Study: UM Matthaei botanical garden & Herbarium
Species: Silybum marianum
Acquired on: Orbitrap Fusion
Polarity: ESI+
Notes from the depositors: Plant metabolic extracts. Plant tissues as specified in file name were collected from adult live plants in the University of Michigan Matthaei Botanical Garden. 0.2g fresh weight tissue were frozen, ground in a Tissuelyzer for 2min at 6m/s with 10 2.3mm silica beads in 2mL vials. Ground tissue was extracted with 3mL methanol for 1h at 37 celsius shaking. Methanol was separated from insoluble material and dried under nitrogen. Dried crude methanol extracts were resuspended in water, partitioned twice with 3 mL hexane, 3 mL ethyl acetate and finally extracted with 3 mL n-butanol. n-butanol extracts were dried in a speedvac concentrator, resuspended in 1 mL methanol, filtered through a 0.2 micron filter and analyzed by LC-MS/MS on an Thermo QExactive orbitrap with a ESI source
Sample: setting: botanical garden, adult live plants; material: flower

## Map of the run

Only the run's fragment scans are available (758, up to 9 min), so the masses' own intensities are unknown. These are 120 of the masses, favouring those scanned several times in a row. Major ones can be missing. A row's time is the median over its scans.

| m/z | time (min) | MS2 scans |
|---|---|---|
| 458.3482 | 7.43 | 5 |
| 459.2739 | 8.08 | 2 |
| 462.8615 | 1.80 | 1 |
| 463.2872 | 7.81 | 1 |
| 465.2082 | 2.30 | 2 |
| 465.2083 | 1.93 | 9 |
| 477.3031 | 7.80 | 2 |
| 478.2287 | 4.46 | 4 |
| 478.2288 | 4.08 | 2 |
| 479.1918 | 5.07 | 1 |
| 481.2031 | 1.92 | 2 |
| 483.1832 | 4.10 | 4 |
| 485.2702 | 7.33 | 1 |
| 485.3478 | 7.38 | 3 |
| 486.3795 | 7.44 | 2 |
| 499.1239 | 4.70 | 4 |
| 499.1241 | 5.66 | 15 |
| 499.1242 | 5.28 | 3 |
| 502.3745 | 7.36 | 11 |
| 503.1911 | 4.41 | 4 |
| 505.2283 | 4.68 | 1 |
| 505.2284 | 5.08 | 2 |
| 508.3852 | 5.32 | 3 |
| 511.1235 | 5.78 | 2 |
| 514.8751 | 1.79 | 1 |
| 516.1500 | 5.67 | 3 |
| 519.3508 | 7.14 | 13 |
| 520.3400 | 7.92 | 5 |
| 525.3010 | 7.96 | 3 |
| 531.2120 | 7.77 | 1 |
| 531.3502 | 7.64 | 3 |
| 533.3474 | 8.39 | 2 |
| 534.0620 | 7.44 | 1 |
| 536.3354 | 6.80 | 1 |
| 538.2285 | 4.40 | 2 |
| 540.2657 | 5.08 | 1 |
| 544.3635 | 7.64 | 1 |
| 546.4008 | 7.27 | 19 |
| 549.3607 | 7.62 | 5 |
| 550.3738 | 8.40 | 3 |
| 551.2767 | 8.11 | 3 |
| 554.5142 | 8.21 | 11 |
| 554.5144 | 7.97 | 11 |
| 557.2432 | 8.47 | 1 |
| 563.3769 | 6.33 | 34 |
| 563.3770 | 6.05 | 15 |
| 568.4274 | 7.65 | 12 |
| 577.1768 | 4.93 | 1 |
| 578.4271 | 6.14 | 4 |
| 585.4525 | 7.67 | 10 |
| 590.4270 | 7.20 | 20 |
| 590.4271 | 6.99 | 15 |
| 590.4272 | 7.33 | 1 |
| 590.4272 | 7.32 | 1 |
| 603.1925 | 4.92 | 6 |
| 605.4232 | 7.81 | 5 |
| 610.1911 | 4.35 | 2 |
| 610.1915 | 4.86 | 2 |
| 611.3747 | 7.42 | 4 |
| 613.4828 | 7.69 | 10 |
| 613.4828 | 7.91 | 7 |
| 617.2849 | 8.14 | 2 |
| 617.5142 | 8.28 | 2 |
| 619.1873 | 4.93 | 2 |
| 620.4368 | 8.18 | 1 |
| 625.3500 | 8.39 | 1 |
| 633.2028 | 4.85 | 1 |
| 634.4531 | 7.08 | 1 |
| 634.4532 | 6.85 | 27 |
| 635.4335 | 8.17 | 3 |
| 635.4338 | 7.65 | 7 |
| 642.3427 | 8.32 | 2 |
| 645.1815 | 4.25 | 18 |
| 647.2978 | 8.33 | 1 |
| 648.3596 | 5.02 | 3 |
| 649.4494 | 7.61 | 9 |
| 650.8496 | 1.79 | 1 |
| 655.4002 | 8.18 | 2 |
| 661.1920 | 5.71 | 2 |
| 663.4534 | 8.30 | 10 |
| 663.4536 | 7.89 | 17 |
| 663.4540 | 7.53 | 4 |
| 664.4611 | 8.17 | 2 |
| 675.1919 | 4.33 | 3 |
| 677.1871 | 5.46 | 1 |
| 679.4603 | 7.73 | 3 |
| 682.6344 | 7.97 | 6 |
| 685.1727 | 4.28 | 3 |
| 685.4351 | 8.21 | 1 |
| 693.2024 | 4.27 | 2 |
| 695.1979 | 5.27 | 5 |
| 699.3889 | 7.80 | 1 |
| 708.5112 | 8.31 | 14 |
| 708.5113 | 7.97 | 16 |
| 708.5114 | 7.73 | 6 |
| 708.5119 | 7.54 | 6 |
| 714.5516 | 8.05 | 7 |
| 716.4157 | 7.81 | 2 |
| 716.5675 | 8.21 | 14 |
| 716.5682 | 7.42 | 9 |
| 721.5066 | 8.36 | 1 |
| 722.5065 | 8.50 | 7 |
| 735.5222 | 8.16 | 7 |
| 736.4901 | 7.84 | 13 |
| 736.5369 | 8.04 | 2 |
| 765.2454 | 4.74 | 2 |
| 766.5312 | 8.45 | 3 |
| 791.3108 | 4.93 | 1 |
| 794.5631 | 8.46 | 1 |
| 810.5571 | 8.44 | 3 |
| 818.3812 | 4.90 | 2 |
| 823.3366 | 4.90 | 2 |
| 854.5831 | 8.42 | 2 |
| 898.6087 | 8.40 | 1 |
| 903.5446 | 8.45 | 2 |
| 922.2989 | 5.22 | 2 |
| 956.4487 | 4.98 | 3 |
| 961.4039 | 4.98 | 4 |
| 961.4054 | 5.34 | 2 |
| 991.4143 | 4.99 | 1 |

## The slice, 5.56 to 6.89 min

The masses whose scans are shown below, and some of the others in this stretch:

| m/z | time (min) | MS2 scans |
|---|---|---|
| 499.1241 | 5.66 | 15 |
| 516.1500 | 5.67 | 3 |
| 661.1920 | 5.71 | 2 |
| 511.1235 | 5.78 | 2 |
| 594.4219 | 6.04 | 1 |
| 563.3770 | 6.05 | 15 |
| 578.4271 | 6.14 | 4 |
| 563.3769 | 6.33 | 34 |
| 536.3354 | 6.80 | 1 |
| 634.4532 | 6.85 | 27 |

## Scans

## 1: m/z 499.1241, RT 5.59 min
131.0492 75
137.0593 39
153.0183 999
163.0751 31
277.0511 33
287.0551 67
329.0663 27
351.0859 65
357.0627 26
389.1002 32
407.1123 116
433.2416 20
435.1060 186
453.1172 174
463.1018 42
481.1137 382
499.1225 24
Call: The ion is C25H23O11+. Estimated probability 1.00.
Peak assignments: 131.0492: C9H7O+; 153.0183: C7H5O4+; 287.0551: C15H11O6+; 351.0859: C20H15O6+; 407.1123: C23H19O7+ (C2H4O4 lost); 435.1060: C24H19O8+ (CH2O2 + H2O lost); 453.1172: C24H21O9+ (CH2O2 lost); 463.1018: C25H19O9+ (2 H2O lost); 481.1137: C25H21O10+ (H2O lost); 499.1225: C25H23O11+ (precursor)

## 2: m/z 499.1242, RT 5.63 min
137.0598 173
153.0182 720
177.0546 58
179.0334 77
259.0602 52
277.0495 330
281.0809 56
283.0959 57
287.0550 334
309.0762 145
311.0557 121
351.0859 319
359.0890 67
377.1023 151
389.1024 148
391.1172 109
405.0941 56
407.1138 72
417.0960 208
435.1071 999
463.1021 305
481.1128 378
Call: C25H23O11+; most likely C25H22O11 as [M+H]+. No structure assigned. Estimated probability 0.98.
Peak assignments: 137.0598: C8H9O2+; 153.0182: C7H5O4+; 177.0546: C10H9O3+; 179.0334: C9H7O4+; 259.0602: C14H11O5+; 277.0495: C17H9O4+; 281.0809: C17H13O4+; 283.0959: C17H15O4+; 287.0550: C15H11O6+; 309.0762: C18H13O5+; 311.0557: C17H11O6+; 351.0859: C20H15O6+; 377.1023: C22H17O6+; 389.1024: C23H17O6+; 391.1172: C23H19O6+; 407.1138: C23H19O7+ (C2H4O4 lost); 417.0960: C24H17O7+; 435.1071: C24H19O8+ (CH2O2 + H2O lost); 463.1021: C25H19O9+ (2 H2O lost); 481.1128: C25H21O10+ (H2O lost)
Chance of each structure for C25H22O11 [M+H]+: Silyamandin, COc1cc(C2C(C(=O)O)C=C(C3Oc4cc(O)cc(O)c4C(=O)C3O)C3C(=O)OCC32)ccc1O: 20%; not listed: 80%

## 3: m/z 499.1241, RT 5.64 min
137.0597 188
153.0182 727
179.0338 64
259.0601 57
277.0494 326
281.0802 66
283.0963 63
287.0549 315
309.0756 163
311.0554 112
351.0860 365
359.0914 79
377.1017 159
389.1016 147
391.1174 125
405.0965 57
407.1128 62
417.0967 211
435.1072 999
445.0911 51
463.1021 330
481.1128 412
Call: C25H23O11+; most likely C25H22O11 as [M+H]+. No structure assigned. Estimated probability 0.98.
Peak assignments: 137.0597: C8H9O2+; 153.0182: C7H5O4+; 179.0338: C9H7O4+; 259.0601: C14H11O5+; 277.0494: C17H9O4+; 281.0802: C17H13O4+; 283.0963: C17H15O4+; 287.0549: C15H11O6+; 309.0756: C18H13O5+; 311.0554: C17H11O6+; 351.0860: C20H15O6+; 359.0914: C22H15O5+; 377.1017: C22H17O6+; 389.1016: C23H17O6+; 391.1174: C23H19O6+; 405.0965: C23H17O7+ (C2H6O4 lost); 407.1128: C23H19O7+ (C2H4O4 lost); 417.0967: C24H17O7+; 435.1072: C24H19O8+ (CH2O2 + H2O lost); 445.0911: C25H17O8+ (3 H2O lost); 463.1021: C25H19O9+ (2 H2O lost); 481.1128: C25H21O10+ (H2O lost)
Chance of each structure for C25H22O11 [M+H]+: Silyamandin, COc1cc(C2C(C(=O)O)C=C(C3Oc4cc(O)cc(O)c4C(=O)C3O)C3C(=O)OCC32)ccc1O: 20%; not listed: 80%

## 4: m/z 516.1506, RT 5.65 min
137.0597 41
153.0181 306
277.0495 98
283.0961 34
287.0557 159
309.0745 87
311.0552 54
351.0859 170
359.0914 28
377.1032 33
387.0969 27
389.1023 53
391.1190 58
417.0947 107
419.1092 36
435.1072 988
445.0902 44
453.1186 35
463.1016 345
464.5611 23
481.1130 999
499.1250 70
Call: Elutes with scan 2, and the two masses fit one molecule, C25H22O11, as [M+H]+ there and [M+NH4]+ here. That would make the ion C25H26NO11+.
Peak assignments: 137.0597: C8H9O2+; 153.0181: C7H5O4+; 277.0495: C17H9O4+; 287.0557: C15H11O6+; 309.0745: C18H13O5+; 311.0552: C17H11O6+; 351.0859: C20H15O6+; 389.1023: C23H17O6+; 391.1190: C23H19O6+; 435.1072: C24H19O8+; 445.0902: C25H17O8+; 463.1016: C25H19O9+ (2 H2O + NH3 lost); 481.1130: C25H21O10+ (H2O + NH3 lost); 499.1250: C25H23O11+ (NH3 lost)
Chance of each structure for C25H22O11 [M+NH4]+: Silyamandin, COc1cc(C2C(C(=O)O)C=C(C3Oc4cc(O)cc(O)c4C(=O)C3O)C3C(=O)OCC32)ccc1O: 33%; not listed: 67%

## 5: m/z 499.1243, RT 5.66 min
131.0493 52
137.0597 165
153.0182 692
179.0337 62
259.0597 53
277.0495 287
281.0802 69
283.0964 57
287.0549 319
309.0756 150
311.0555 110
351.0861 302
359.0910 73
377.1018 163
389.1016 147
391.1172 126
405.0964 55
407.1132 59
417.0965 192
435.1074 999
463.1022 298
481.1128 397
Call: C25H23O11+; most likely C25H22O11 as [M+H]+. No structure assigned. Estimated probability 0.98.
Peak assignments: 131.0493: C9H7O+; 137.0597: C8H9O2+; 153.0182: C7H5O4+; 179.0337: C9H7O4+; 259.0597: C14H11O5+; 277.0495: C17H9O4+; 281.0802: C17H13O4+; 283.0964: C17H15O4+; 287.0549: C15H11O6+; 309.0756: C18H13O5+; 311.0555: C17H11O6+; 351.0861: C20H15O6+; 359.0910: C22H15O5+; 377.1018: C22H17O6+; 389.1016: C23H17O6+; 391.1172: C23H19O6+; 405.0964: C23H17O7+ (C2H6O4 lost); 407.1132: C23H19O7+ (C2H4O4 lost); 417.0965: C24H17O7+; 435.1074: C24H19O8+ (CH2O2 + H2O lost); 463.1022: C25H19O9+ (2 H2O lost); 481.1128: C25H21O10+ (H2O lost)
Chance of each structure for C25H22O11 [M+H]+: Silyamandin, COc1cc(C2C(C(=O)O)C=C(C3Oc4cc(O)cc(O)c4C(=O)C3O)C3C(=O)OCC32)ccc1O: 20%; not listed: 80%

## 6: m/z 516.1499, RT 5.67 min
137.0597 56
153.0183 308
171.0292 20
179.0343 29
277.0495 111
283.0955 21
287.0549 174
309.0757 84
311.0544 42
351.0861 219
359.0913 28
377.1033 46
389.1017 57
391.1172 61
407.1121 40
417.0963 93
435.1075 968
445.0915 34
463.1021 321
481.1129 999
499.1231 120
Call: Comes out with scan 2, and together they fit one molecule, C25H22O11, as [M+H]+ there and [M+NH4]+ here. The ion is then C25H26NO11+.
Peak assignments: 137.0597: C8H9O2+; 153.0183: C7H5O4+; 277.0495: C17H9O4+; 287.0549: C15H11O6+; 309.0757: C18H13O5+; 311.0544: C17H11O6+; 351.0861: C20H15O6+; 377.1033: C22H17O6+; 389.1017: C23H17O6+; 391.1172: C23H19O6+; 407.1121: C23H19O7+; 417.0963: C24H17O7+; 435.1075: C24H19O8+; 463.1021: C25H19O9+ (2 H2O + NH3 lost); 481.1129: C25H21O10+ (H2O + NH3 lost); 499.1231: C25H23O11+ (NH3 lost)
Chance of each structure for C25H22O11 [M+NH4]+: Silyamandin, COc1cc(C2C(C(=O)O)C=C(C3Oc4cc(O)cc(O)c4C(=O)C3O)C3C(=O)OCC32)ccc1O: 33%; not listed: 67%

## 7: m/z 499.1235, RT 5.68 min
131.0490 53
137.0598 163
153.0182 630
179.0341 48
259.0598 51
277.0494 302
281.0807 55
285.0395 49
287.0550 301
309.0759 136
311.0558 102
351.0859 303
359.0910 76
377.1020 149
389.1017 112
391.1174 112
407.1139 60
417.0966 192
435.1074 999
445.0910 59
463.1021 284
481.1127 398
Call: C25H23O11+; most likely C25H22O11 as [M+H]+. No structure assigned. Estimated probability 0.98.
Peak assignments: 131.0490: C9H7O+; 137.0598: C8H9O2+; 153.0182: C7H5O4+; 179.0341: C9H7O4+; 259.0598: C14H11O5+; 277.0494: C17H9O4+; 281.0807: C17H13O4+; 285.0395: C15H9O6+; 287.0550: C15H11O6+; 309.0759: C18H13O5+; 311.0558: C17H11O6+; 351.0859: C20H15O6+; 359.0910: C22H15O5+; 377.1020: C22H17O6+; 389.1017: C23H17O6+; 391.1174: C23H19O6+; 407.1139: C23H19O7+ (C2H4O4 lost); 417.0966: C24H17O7+; 435.1074: C24H19O8+ (CH2O2 + H2O lost); 445.0910: C25H17O8+ (3 H2O lost); 463.1021: C25H19O9+ (2 H2O lost); 481.1127: C25H21O10+ (H2O lost)
Chance of each structure for C25H22O11 [M+H]+: Silyamandin, COc1cc(C2C(C(=O)O)C=C(C3Oc4cc(O)cc(O)c4C(=O)C3O)C3C(=O)OCC32)ccc1O: 20%; not listed: 80%

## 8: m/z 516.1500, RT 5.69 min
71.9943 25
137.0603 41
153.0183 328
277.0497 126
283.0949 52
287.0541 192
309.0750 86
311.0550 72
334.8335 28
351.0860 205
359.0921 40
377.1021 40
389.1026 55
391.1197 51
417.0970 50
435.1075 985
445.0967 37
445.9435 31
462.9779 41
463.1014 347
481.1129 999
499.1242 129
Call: Elutes with scan 2, and together they fit one molecule, C25H22O11, as [M+H]+ there and [M+NH4]+ here. So this ion is probably C25H26NO11+.
Peak assignments: 137.0603: C8H9O2+; 153.0183: C7H5O4+; 277.0497: C17H9O4+; 287.0541: C15H11O6+; 309.0750: C18H13O5+; 311.0550: C17H11O6+; 351.0860: C20H15O6+; 359.0921: C22H15O5+; 377.1021: C22H17O6+; 389.1026: C23H17O6+; 391.1197: C23H19O6+; 417.0970: C24H17O7+; 435.1075: C24H19O8+; 463.1014: C25H19O9+ (2 H2O + NH3 lost); 481.1129: C25H21O10+ (H2O + NH3 lost); 499.1242: C25H23O11+ (NH3 lost)
Chance of each structure for C25H22O11 [M+NH4]+: Silyamandin, COc1cc(C2C(C(=O)O)C=C(C3Oc4cc(O)cc(O)c4C(=O)C3O)C3C(=O)OCC32)ccc1O: 33%; not listed: 67%

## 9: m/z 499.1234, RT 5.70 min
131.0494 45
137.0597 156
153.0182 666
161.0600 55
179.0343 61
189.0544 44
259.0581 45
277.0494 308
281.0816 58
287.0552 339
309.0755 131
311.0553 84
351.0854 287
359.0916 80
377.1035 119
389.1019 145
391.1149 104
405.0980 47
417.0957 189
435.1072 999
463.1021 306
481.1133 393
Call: The ion is C25H23O11+. Estimated probability 0.99.
Peak assignments: 131.0494: C9H7O+; 137.0597: C8H9O2+; 153.0182: C7H5O4+; 161.0600: C10H9O2+; 179.0343: C9H7O4+; 189.0544: C11H9O3+; 277.0494: C17H9O4+; 281.0816: C17H13O4+; 287.0552: C15H11O6+; 309.0755: C18H13O5+; 311.0553: C17H11O6+; 351.0854: C20H15O6+; 359.0916: C22H15O5+; 377.1035: C22H17O6+; 389.1019: C23H17O6+; 405.0980: C23H17O7+ (C2H6O4 lost); 417.0957: C24H17O7+; 435.1072: C24H19O8+ (CH2O2 + H2O lost); 463.1021: C25H19O9+ (2 H2O lost); 481.1133: C25H21O10+ (H2O lost)

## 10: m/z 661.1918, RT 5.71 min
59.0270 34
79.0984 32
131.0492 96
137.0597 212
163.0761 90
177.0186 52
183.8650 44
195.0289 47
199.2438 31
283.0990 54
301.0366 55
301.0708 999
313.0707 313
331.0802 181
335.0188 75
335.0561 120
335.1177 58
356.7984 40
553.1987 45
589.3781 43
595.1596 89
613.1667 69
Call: Tentative composition C35H33O13+. Estimated probability 0.64.
Peak assignments: 131.0492: C9H7O+; 137.0597: C8H9O2+; 163.0761: C10H11O2+; 177.0186: C9H5O4+; 195.0289: C9H7O5+; 301.0708: C16H13O6+; 313.0707: C17H13O6+; 331.0802: C17H15O7+; 335.0561: C19H11O6+; 595.1596: C34H27O10+
Chance of each structure for C35H32O13 [M+H]+: Isophylloflavanine, O=C1CC(c2ccc(O)c(O)c2)c2c(O)cc3c(c2O1)CC(OC(=O)CC(O)CCc1ccc(O)c(O)c1)C(c1ccc(O)c(O)c1)O3: 15%; Phylloflavanine, O=C1CC(c2ccc(O)c(O)c2)c2c(cc(O)c3c2OC(c2ccc(O)c(O)c2)C(OC(=O)CC(O)CCc2ccc(O)c(O)c2)C3)O1: 11%; not listed: 74%

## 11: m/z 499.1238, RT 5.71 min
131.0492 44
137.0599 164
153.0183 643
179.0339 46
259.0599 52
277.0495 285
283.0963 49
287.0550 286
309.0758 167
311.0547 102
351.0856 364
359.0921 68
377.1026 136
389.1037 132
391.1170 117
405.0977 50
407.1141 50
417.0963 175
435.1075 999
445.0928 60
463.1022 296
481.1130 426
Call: C25H23O11+; most likely C25H22O11 as [M+H]+. No structure assigned. Estimated probability 0.98.
Peak assignments: 131.0492: C9H7O+; 137.0599: C8H9O2+; 153.0183: C7H5O4+; 179.0339: C9H7O4+; 259.0599: C14H11O5+; 277.0495: C17H9O4+; 283.0963: C17H15O4+; 287.0550: C15H11O6+; 309.0758: C18H13O5+; 311.0547: C17H11O6+; 351.0856: C20H15O6+; 359.0921: C22H15O5+; 377.1026: C22H17O6+; 389.1037: C23H17O6+; 391.1170: C23H19O6+; 405.0977: C23H17O7+ (C2H6O4 lost); 407.1141: C23H19O7+ (C2H4O4 lost); 417.0963: C24H17O7+; 435.1075: C24H19O8+ (CH2O2 + H2O lost); 445.0928: C25H17O8+ (3 H2O lost); 463.1022: C25H19O9+ (2 H2O lost); 481.1130: C25H21O10+ (H2O lost)
Chance of each structure for C25H22O11 [M+H]+: Silyamandin, COc1cc(C2C(C(=O)O)C=C(C3Oc4cc(O)cc(O)c4C(=O)C3O)C3C(=O)OCC32)ccc1O: 20%; not listed: 80%

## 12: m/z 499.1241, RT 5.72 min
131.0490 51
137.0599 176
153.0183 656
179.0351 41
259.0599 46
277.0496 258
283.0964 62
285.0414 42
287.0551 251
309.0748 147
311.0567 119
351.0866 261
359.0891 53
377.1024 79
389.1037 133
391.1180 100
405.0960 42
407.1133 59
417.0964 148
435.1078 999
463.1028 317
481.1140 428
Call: C25H23O11+; most likely C25H22O11 as [M+H]+. No structure assigned. Estimated probability 0.98.
Peak assignments: 131.0490: C9H7O+; 137.0599: C8H9O2+; 153.0183: C7H5O4+; 259.0599: C14H11O5+; 277.0496: C17H9O4+; 283.0964: C17H15O4+; 287.0551: C15H11O6+; 309.0748: C18H13O5+; 311.0567: C17H11O6+; 351.0866: C20H15O6+; 377.1024: C22H17O6+; 389.1037: C23H17O6+; 391.1180: C23H19O6+; 405.0960: C23H17O7+ (C2H6O4 lost); 407.1133: C23H19O7+ (C2H4O4 lost); 417.0964: C24H17O7+; 435.1078: C24H19O8+ (CH2O2 + H2O lost); 463.1028: C25H19O9+ (2 H2O lost); 481.1140: C25H21O10+ (H2O lost)
Chance of each structure for C25H22O11 [M+H]+: Silyamandin, COc1cc(C2C(C(=O)O)C=C(C3Oc4cc(O)cc(O)c4C(=O)C3O)C3C(=O)OCC32)ccc1O: 20%; not listed: 80%

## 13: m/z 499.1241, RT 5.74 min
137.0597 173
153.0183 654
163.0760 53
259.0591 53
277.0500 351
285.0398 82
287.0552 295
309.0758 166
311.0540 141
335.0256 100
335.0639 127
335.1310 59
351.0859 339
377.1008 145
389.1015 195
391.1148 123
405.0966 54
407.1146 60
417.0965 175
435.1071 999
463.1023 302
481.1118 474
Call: C25H23O11+; most likely C25H22O11 as [M+H]+. No structure assigned. Estimated probability 0.97.
Peak assignments: 137.0597: C8H9O2+; 153.0183: C7H5O4+; 163.0760: C10H11O2+; 259.0591: C14H11O5+; 277.0500: C17H9O4+; 285.0398: C15H9O6+; 287.0552: C15H11O6+; 309.0758: C18H13O5+; 311.0540: C17H11O6+; 351.0859: C20H15O6+; 377.1008: C22H17O6+; 389.1015: C23H17O6+; 405.0966: C23H17O7+ (C2H6O4 lost); 407.1146: C23H19O7+ (C2H4O4 lost); 417.0965: C24H17O7+; 435.1071: C24H19O8+ (CH2O2 + H2O lost); 463.1023: C25H19O9+ (2 H2O lost); 481.1118: C25H21O10+ (H2O lost)
Chance of each structure for C25H22O11 [M+H]+: Silyamandin, COc1cc(C2C(C(=O)O)C=C(C3Oc4cc(O)cc(O)c4C(=O)C3O)C3C(=O)OCC32)ccc1O: 20%; not listed: 80%

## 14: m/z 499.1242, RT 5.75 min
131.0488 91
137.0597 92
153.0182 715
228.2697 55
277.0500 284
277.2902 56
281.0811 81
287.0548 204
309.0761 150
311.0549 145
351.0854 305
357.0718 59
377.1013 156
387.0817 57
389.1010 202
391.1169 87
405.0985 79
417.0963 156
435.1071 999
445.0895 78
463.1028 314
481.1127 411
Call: The ion is C25H23O11+. Estimated probability 0.99.
Peak assignments: 131.0488: C9H7O+; 137.0597: C8H9O2+; 153.0182: C7H5O4+; 277.0500: C17H9O4+; 281.0811: C17H13O4+; 287.0548: C15H11O6+; 309.0761: C18H13O5+; 311.0549: C17H11O6+; 351.0854: C20H15O6+; 377.1013: C22H17O6+; 389.1010: C23H17O6+; 391.1169: C23H19O6+; 405.0985: C23H17O7+ (C2H6O4 lost); 417.0963: C24H17O7+; 435.1071: C24H19O8+ (CH2O2 + H2O lost); 463.1028: C25H19O9+ (2 H2O lost); 481.1127: C25H21O10+ (H2O lost)

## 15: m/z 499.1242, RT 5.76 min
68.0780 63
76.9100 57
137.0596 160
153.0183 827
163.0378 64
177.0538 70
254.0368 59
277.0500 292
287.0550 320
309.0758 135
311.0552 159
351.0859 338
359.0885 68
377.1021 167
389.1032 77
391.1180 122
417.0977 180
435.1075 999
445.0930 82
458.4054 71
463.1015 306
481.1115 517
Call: The ion is C25H23O11+. Estimated probability 0.99.
Peak assignments: 137.0596: C8H9O2+; 153.0183: C7H5O4+; 177.0538: C10H9O3+; 277.0500: C17H9O4+; 287.0550: C15H11O6+; 309.0758: C18H13O5+; 311.0552: C17H11O6+; 351.0859: C20H15O6+; 377.1021: C22H17O6+; 389.1032: C23H17O6+; 391.1180: C23H19O6+; 417.0977: C24H17O7+; 435.1075: C24H19O8+ (CH2O2 + H2O lost); 445.0930: C25H17O8+ (3 H2O lost); 463.1015: C25H19O9+ (2 H2O lost); 481.1115: C25H21O10+ (H2O lost)

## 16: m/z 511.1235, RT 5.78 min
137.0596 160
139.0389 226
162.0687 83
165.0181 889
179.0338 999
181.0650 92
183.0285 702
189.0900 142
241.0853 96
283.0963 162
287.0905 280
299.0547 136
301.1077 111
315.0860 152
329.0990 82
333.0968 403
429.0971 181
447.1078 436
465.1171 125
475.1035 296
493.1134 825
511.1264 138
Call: Tentative composition C26H23O11+. Estimated probability 0.51.
Peak assignments: 137.0596: C8H9O2+; 139.0389: C7H7O3+; 165.0181: C8H5O4+; 179.0338: C9H7O4+; 181.0650: C13H9O+; 183.0285: C8H7O5+; 241.0853: C15H13O3+; 283.0963: C17H15O4+; 287.0905: C16H15O5+; 299.0547: C16H11O6+; 301.1077: C17H17O5+; 315.0860: C17H15O6+; 333.0968: C17H17O7+; 429.0971: C25H17O7+; 447.1078: C25H19O8+ (CH2O2 + H2O lost); 465.1171: C25H21O9+ (CH2O2 lost); 475.1035: C26H19O9+ (2 H2O lost); 493.1134: C26H21O10+ (H2O lost); 511.1264: C26H23O11+ (precursor)

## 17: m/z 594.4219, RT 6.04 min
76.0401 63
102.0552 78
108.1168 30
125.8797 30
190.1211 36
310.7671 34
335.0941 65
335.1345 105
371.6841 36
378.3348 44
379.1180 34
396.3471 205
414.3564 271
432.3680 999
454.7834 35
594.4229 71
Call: C30H59NO10, [M+H]+: 2-[[3,21-dihydroxy-20-[3,4,5-trihydroxy-6-(hydroxymethyl)oxan-2-yl]oxydocosan-2-yl]amino]acetic acid or an isomer (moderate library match). CC(O)C(CCCCCCCCCCCCCCCCC(O)C(C)NCC(=O)O)OC1OC(CO)C(O)C(O)C1O Chain, branch and double-bond positions are not determined. Compound class: Fatty Acyls.
Peak assignments: 76.0401: C2H6NO2+; 102.0552: C4H8NO2+; 396.3471: C24H46NO3+; 414.3564: C24H48NO4+; 432.3680: C24H50NO5+; 594.4229: C30H60NO10+ (precursor)

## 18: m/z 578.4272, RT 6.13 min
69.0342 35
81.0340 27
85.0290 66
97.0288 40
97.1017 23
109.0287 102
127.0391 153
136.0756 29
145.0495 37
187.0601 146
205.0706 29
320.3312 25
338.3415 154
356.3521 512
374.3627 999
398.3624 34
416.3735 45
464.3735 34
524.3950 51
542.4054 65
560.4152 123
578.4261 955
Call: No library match. Ranked ion formulas (unconfirmed): C30H60NO9+, score 0.89. If right, neutral C30H59NO9, [M+H]+. Assuming C30H60NO9+: assigned product ions: 560.4152 C30H58NO8+, 542.4054 C30H56NO7+, 524.3950 C30H54NO6+, 416.3735 C24H50NO4+, 374.3627 C22H48NO3+, 356.3521 C22H46NO2+, 338.3415 C22H44NO+, 187.0601 C8H11O5+, 127.0391 C6H7O3+, 109.0287 C6H5O2+, 85.0290 C4H5O2+. Neutral losses: H2O to 560.4152.

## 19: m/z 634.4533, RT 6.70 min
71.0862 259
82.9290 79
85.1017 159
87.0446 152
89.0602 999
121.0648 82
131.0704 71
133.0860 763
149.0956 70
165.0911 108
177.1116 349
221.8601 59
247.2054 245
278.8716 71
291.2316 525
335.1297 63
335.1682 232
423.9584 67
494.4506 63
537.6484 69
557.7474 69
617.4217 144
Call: The ion is C33H64NO10+. Estimated probability 1.00.
Peak assignments: 71.0862: C5H11+; 85.1017: C6H13+; 87.0446: C4H7O2+; 89.0602: C4H9O2+; 121.0648: C8H9O+; 131.0704: C6H11O3+; 133.0860: C6H13O3+; 149.0956: C10H13O+; 165.0911: C10H13O2+; 177.1116: C8H17O4+; 247.2054: C17H27O+; 291.2316: C19H31O2+

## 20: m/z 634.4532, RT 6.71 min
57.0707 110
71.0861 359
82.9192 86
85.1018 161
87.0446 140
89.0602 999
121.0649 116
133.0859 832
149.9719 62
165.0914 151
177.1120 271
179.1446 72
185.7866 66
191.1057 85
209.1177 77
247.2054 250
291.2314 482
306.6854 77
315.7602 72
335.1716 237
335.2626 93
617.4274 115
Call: C33H60O10, [M+NH4]+: Nonoxynol-9 or an isomer (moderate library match). CCCCCCCCCc1ccc(OCCOCCOCCOCCOCCOCCOCCOCCOCCO)cc1.
Peak assignments: 57.0707: C4H9+; 71.0861: C5H11+; 85.1018: C6H13+; 87.0446: C4H7O2+; 89.0602: C4H9O2+; 121.0649: C8H9O+; 133.0859: C6H13O3+; 165.0914: C10H13O2+; 177.1120: C8H17O4+; 209.1177: C12H17O3+; 247.2054: C17H27O+; 291.2314: C19H31O2+; 617.4274: C33H61O10+ (NH3 lost)

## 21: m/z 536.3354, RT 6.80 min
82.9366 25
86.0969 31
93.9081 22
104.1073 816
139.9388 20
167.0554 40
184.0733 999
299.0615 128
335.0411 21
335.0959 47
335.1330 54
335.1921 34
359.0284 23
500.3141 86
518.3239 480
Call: Tentatively the lipid LPC 18:2;O (C26H50NO8P, [M+H]+). Estimated probability 0.92.
Peak assignments: 104.1073: C5H14NO+; 184.0733: C5H15NO4P+; 500.3141: C26H47NO6P+ (2 H2O lost); 518.3239: C26H49NO7P+ (H2O lost)

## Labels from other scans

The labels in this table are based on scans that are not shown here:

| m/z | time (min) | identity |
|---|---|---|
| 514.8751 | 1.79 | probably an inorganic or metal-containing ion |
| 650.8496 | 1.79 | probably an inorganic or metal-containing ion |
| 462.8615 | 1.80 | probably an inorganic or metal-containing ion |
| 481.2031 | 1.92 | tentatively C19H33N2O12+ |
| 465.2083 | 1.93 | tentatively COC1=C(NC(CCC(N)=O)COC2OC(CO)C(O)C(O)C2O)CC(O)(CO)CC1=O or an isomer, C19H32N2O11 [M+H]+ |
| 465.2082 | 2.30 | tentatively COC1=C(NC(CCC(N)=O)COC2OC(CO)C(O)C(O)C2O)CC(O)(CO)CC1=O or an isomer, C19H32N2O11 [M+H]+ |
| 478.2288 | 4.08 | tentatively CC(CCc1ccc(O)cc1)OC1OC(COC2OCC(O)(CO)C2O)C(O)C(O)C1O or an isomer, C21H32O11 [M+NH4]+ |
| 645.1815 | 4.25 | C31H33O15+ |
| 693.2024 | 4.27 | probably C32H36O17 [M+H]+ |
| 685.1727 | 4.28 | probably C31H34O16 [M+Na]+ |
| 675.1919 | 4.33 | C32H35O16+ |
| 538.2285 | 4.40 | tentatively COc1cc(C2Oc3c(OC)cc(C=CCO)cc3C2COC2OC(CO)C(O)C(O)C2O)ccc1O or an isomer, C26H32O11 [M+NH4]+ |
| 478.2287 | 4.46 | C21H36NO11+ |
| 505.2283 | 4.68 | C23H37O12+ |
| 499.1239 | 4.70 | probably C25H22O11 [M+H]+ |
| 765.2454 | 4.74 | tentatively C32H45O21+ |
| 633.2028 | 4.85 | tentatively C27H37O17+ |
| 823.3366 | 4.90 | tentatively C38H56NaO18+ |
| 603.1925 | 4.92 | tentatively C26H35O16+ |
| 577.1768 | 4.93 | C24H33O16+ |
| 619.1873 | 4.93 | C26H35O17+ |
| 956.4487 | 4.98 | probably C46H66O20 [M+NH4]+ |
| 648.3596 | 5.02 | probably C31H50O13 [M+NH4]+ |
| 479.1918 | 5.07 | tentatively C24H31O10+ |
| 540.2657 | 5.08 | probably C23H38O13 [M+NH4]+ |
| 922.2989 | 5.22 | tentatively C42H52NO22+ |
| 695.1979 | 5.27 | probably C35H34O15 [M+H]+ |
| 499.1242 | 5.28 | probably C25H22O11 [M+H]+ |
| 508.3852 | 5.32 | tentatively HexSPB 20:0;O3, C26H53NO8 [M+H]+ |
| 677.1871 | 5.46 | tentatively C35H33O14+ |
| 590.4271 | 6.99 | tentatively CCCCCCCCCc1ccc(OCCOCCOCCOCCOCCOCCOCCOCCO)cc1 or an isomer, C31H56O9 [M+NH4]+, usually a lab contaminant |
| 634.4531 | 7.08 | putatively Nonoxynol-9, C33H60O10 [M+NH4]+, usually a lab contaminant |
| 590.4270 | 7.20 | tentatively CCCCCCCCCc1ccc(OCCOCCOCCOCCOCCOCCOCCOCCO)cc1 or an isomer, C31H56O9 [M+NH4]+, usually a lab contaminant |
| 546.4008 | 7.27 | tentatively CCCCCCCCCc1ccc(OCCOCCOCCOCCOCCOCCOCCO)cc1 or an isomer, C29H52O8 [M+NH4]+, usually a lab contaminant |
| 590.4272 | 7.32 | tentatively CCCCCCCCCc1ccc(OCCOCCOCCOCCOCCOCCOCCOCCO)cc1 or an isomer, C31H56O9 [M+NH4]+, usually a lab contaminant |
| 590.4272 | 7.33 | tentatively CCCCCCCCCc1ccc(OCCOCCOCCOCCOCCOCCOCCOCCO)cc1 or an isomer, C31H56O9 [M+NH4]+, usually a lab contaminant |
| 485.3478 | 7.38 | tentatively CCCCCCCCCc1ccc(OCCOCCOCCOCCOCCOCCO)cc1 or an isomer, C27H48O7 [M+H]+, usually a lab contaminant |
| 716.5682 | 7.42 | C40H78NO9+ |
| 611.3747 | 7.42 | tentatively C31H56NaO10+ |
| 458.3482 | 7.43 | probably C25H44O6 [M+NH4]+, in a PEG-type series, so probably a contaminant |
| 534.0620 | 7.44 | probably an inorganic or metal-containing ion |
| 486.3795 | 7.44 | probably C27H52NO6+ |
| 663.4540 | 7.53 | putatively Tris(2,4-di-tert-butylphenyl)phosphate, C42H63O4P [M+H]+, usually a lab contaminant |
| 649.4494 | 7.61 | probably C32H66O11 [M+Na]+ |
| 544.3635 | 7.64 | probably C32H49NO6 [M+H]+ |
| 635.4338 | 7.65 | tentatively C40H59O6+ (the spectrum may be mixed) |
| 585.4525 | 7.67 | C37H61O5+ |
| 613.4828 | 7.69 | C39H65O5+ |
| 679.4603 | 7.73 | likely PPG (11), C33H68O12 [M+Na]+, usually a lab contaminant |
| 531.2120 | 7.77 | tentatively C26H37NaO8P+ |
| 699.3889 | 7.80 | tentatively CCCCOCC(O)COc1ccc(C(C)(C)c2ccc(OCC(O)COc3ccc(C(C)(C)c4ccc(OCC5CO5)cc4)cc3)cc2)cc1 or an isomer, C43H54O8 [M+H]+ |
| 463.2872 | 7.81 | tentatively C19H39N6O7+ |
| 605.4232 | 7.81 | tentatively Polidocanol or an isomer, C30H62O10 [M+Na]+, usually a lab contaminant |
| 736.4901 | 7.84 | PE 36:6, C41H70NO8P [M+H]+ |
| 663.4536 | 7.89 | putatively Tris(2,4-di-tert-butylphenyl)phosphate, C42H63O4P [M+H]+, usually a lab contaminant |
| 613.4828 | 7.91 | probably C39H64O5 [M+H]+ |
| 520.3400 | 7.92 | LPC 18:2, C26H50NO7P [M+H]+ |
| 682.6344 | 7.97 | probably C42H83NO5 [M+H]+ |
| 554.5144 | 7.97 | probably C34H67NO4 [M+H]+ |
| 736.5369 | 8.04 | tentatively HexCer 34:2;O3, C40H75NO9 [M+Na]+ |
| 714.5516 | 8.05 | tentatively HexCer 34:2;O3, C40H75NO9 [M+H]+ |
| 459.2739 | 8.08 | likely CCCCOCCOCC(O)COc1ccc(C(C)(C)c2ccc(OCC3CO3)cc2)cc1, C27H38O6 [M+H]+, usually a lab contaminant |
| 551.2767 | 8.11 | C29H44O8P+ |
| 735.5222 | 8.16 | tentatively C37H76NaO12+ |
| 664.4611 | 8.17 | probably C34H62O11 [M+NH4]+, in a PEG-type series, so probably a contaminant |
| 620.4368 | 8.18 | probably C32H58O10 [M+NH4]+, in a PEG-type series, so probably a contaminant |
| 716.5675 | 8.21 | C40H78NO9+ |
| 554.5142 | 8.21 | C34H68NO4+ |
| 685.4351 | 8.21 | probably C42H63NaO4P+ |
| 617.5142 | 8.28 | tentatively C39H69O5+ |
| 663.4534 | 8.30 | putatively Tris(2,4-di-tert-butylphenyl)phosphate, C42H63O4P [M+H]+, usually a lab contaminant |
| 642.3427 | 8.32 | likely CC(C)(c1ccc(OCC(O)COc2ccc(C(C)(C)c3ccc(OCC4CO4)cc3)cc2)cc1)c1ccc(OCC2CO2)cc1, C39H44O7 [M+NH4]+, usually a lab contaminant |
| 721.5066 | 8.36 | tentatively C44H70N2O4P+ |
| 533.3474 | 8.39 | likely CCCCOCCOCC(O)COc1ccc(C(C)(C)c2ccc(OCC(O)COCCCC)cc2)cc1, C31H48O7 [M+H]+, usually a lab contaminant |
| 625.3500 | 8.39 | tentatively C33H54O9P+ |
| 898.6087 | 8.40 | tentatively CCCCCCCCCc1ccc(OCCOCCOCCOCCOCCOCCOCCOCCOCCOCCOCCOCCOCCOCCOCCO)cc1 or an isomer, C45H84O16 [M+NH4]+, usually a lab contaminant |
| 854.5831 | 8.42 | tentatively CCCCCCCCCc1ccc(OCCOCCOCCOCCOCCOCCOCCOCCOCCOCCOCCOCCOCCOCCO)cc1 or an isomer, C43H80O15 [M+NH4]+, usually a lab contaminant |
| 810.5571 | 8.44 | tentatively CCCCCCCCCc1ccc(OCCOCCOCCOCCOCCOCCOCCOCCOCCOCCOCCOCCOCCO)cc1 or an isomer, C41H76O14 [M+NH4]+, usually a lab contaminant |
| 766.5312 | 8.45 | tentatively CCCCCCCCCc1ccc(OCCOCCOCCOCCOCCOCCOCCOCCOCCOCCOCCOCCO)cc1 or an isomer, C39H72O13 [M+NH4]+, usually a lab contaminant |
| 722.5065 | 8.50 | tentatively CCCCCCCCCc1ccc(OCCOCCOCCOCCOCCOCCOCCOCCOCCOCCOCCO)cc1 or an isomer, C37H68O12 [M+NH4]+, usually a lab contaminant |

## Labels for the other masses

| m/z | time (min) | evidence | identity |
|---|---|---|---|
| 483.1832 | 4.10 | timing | probably [M+Na]+ of the molecule that gives 478.2288 (C21H32O11) |
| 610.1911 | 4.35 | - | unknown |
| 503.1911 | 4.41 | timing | probably [M+H-H2O]+ of the molecule that gives 538.2285 (C26H32O11) |
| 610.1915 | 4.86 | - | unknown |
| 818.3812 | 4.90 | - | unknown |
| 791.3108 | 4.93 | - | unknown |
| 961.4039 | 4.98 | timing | probably [M+Na]+ of the molecule that gives 956.4487 (C46H66O20) |
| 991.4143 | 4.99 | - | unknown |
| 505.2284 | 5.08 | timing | probably [M+H-H2O]+ of the molecule that gives 540.2657 (C23H38O13) |
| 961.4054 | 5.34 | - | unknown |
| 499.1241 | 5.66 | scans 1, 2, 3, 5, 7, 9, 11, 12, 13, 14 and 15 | probably C25H22O11 [M+H]+ |
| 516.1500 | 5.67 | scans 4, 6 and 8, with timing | probably [M+NH4]+ of the molecule that gives 499.1241 (C25H22O11) |
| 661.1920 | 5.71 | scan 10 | tentatively C35H33O13+ |
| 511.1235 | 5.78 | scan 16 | tentatively C26H23O11+ |
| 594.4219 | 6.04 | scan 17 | tentatively 2-[[3,21-dihydroxy-20-[3,4,5-trihydroxy-6-(hydroxymethyl)oxan-2-yl]oxydocosan-2-yl]amino]acetic acid or an isomer, C30H59NO10 [M+H]+ |
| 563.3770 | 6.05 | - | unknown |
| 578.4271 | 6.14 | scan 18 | unknown |
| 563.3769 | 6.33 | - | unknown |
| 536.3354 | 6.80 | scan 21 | tentatively LPC 18:2;O, C26H50NO8P [M+H]+ |
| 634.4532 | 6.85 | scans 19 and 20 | tentatively Nonoxynol-9 or an isomer, C33H60O10 [M+NH4]+, usually a lab contaminant |
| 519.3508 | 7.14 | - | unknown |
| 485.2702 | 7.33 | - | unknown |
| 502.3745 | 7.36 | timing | probably [M+NH4]+ of the molecule that gives 485.3478 (tentatively CCCCCCCCCc1ccc(OCCOCCOCCOCCOCCOCCO)cc1 or an isomer), usually a lab contaminant |
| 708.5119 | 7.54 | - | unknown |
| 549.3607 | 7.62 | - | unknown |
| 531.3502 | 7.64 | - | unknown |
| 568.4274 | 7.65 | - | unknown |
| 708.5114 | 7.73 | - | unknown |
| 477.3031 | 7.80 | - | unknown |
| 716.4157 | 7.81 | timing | probably [M+NH4]+ of the molecule that gives 699.3889 (C43H54O8) |
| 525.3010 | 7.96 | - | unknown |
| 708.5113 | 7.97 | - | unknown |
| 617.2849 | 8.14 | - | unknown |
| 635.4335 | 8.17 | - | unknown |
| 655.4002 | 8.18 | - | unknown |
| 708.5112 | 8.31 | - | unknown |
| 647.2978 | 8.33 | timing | probably [M+Na]+ of the molecule that gives 642.3427 (C39H44O7), usually a lab contaminant |
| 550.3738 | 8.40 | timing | probably [M+NH4]+ of the molecule that gives 533.3474 (C31H48O7), usually a lab contaminant |
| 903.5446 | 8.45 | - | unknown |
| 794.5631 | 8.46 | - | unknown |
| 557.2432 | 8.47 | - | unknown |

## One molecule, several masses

- At 4.08 min, 2 masses probably come from one molecule, tentatively CC(CCc1ccc(O)cc1)OC1OC(COC2OCC(O)(CO)C2O)C(O)C(O)C1O or an isomer (C21H32O11): 478.2288 [M+NH4]+ and 483.1832 [M+Na]+.
- At 4.40 min, 2 masses probably come from one molecule, tentatively COc1cc(C2Oc3c(OC)cc(C=CCO)cc3C2COC2OC(CO)C(O)C(O)C2O)ccc1O or an isomer (C26H32O11): 538.2285 [M+NH4]+ and 503.1911 [M+H-H2O]+.
- At 4.98 min, 2 masses probably come from one molecule, C46H66O20: 956.4487 [M+NH4]+ and 961.4039 [M+Na]+.
- At 5.08 min, 2 masses probably come from one molecule, C23H38O13: 540.2657 [M+NH4]+ and 505.2284 [M+H-H2O]+.
- At 5.66 min, 2 masses probably come from one molecule, C25H22O11: 499.1241 [M+H]+ and 516.1500 [M+NH4]+.
- At 7.38 min, 2 masses probably come from one molecule, tentatively CCCCCCCCCc1ccc(OCCOCCOCCOCCOCCOCCO)cc1 or an isomer (C27H48O7), usually a lab contaminant: 485.3478 [M+H]+ and 502.3745 [M+NH4]+.
- At 7.80 min, 2 masses probably come from one molecule, tentatively CCCCOCC(O)COc1ccc(C(C)(C)c2ccc(OCC(O)COc3ccc(C(C)(C)c4ccc(OCC5CO5)cc4)cc3)cc2)cc1 or an isomer (C43H54O8): 699.3889 [M+H]+ and 716.4157 [M+NH4]+.
- At 8.32 min, 2 masses probably come from one molecule, likely CC(C)(c1ccc(OCC(O)COc2ccc(C(C)(C)c3ccc(OCC4CO4)cc3)cc2)cc1)c1ccc(OCC2CO2)cc1 (C39H44O7), usually a lab contaminant: 642.3427 [M+NH4]+ and 647.2978 [M+Na]+.
- At 8.39 min, 2 masses probably come from one molecule, likely CCCCOCCOCC(O)COc1ccc(C(C)(C)c2ccc(OCC(O)COCCCC)cc2)cc1 (C31H48O7), usually a lab contaminant: 533.3474 [M+H]+ and 550.3738 [M+NH4]+.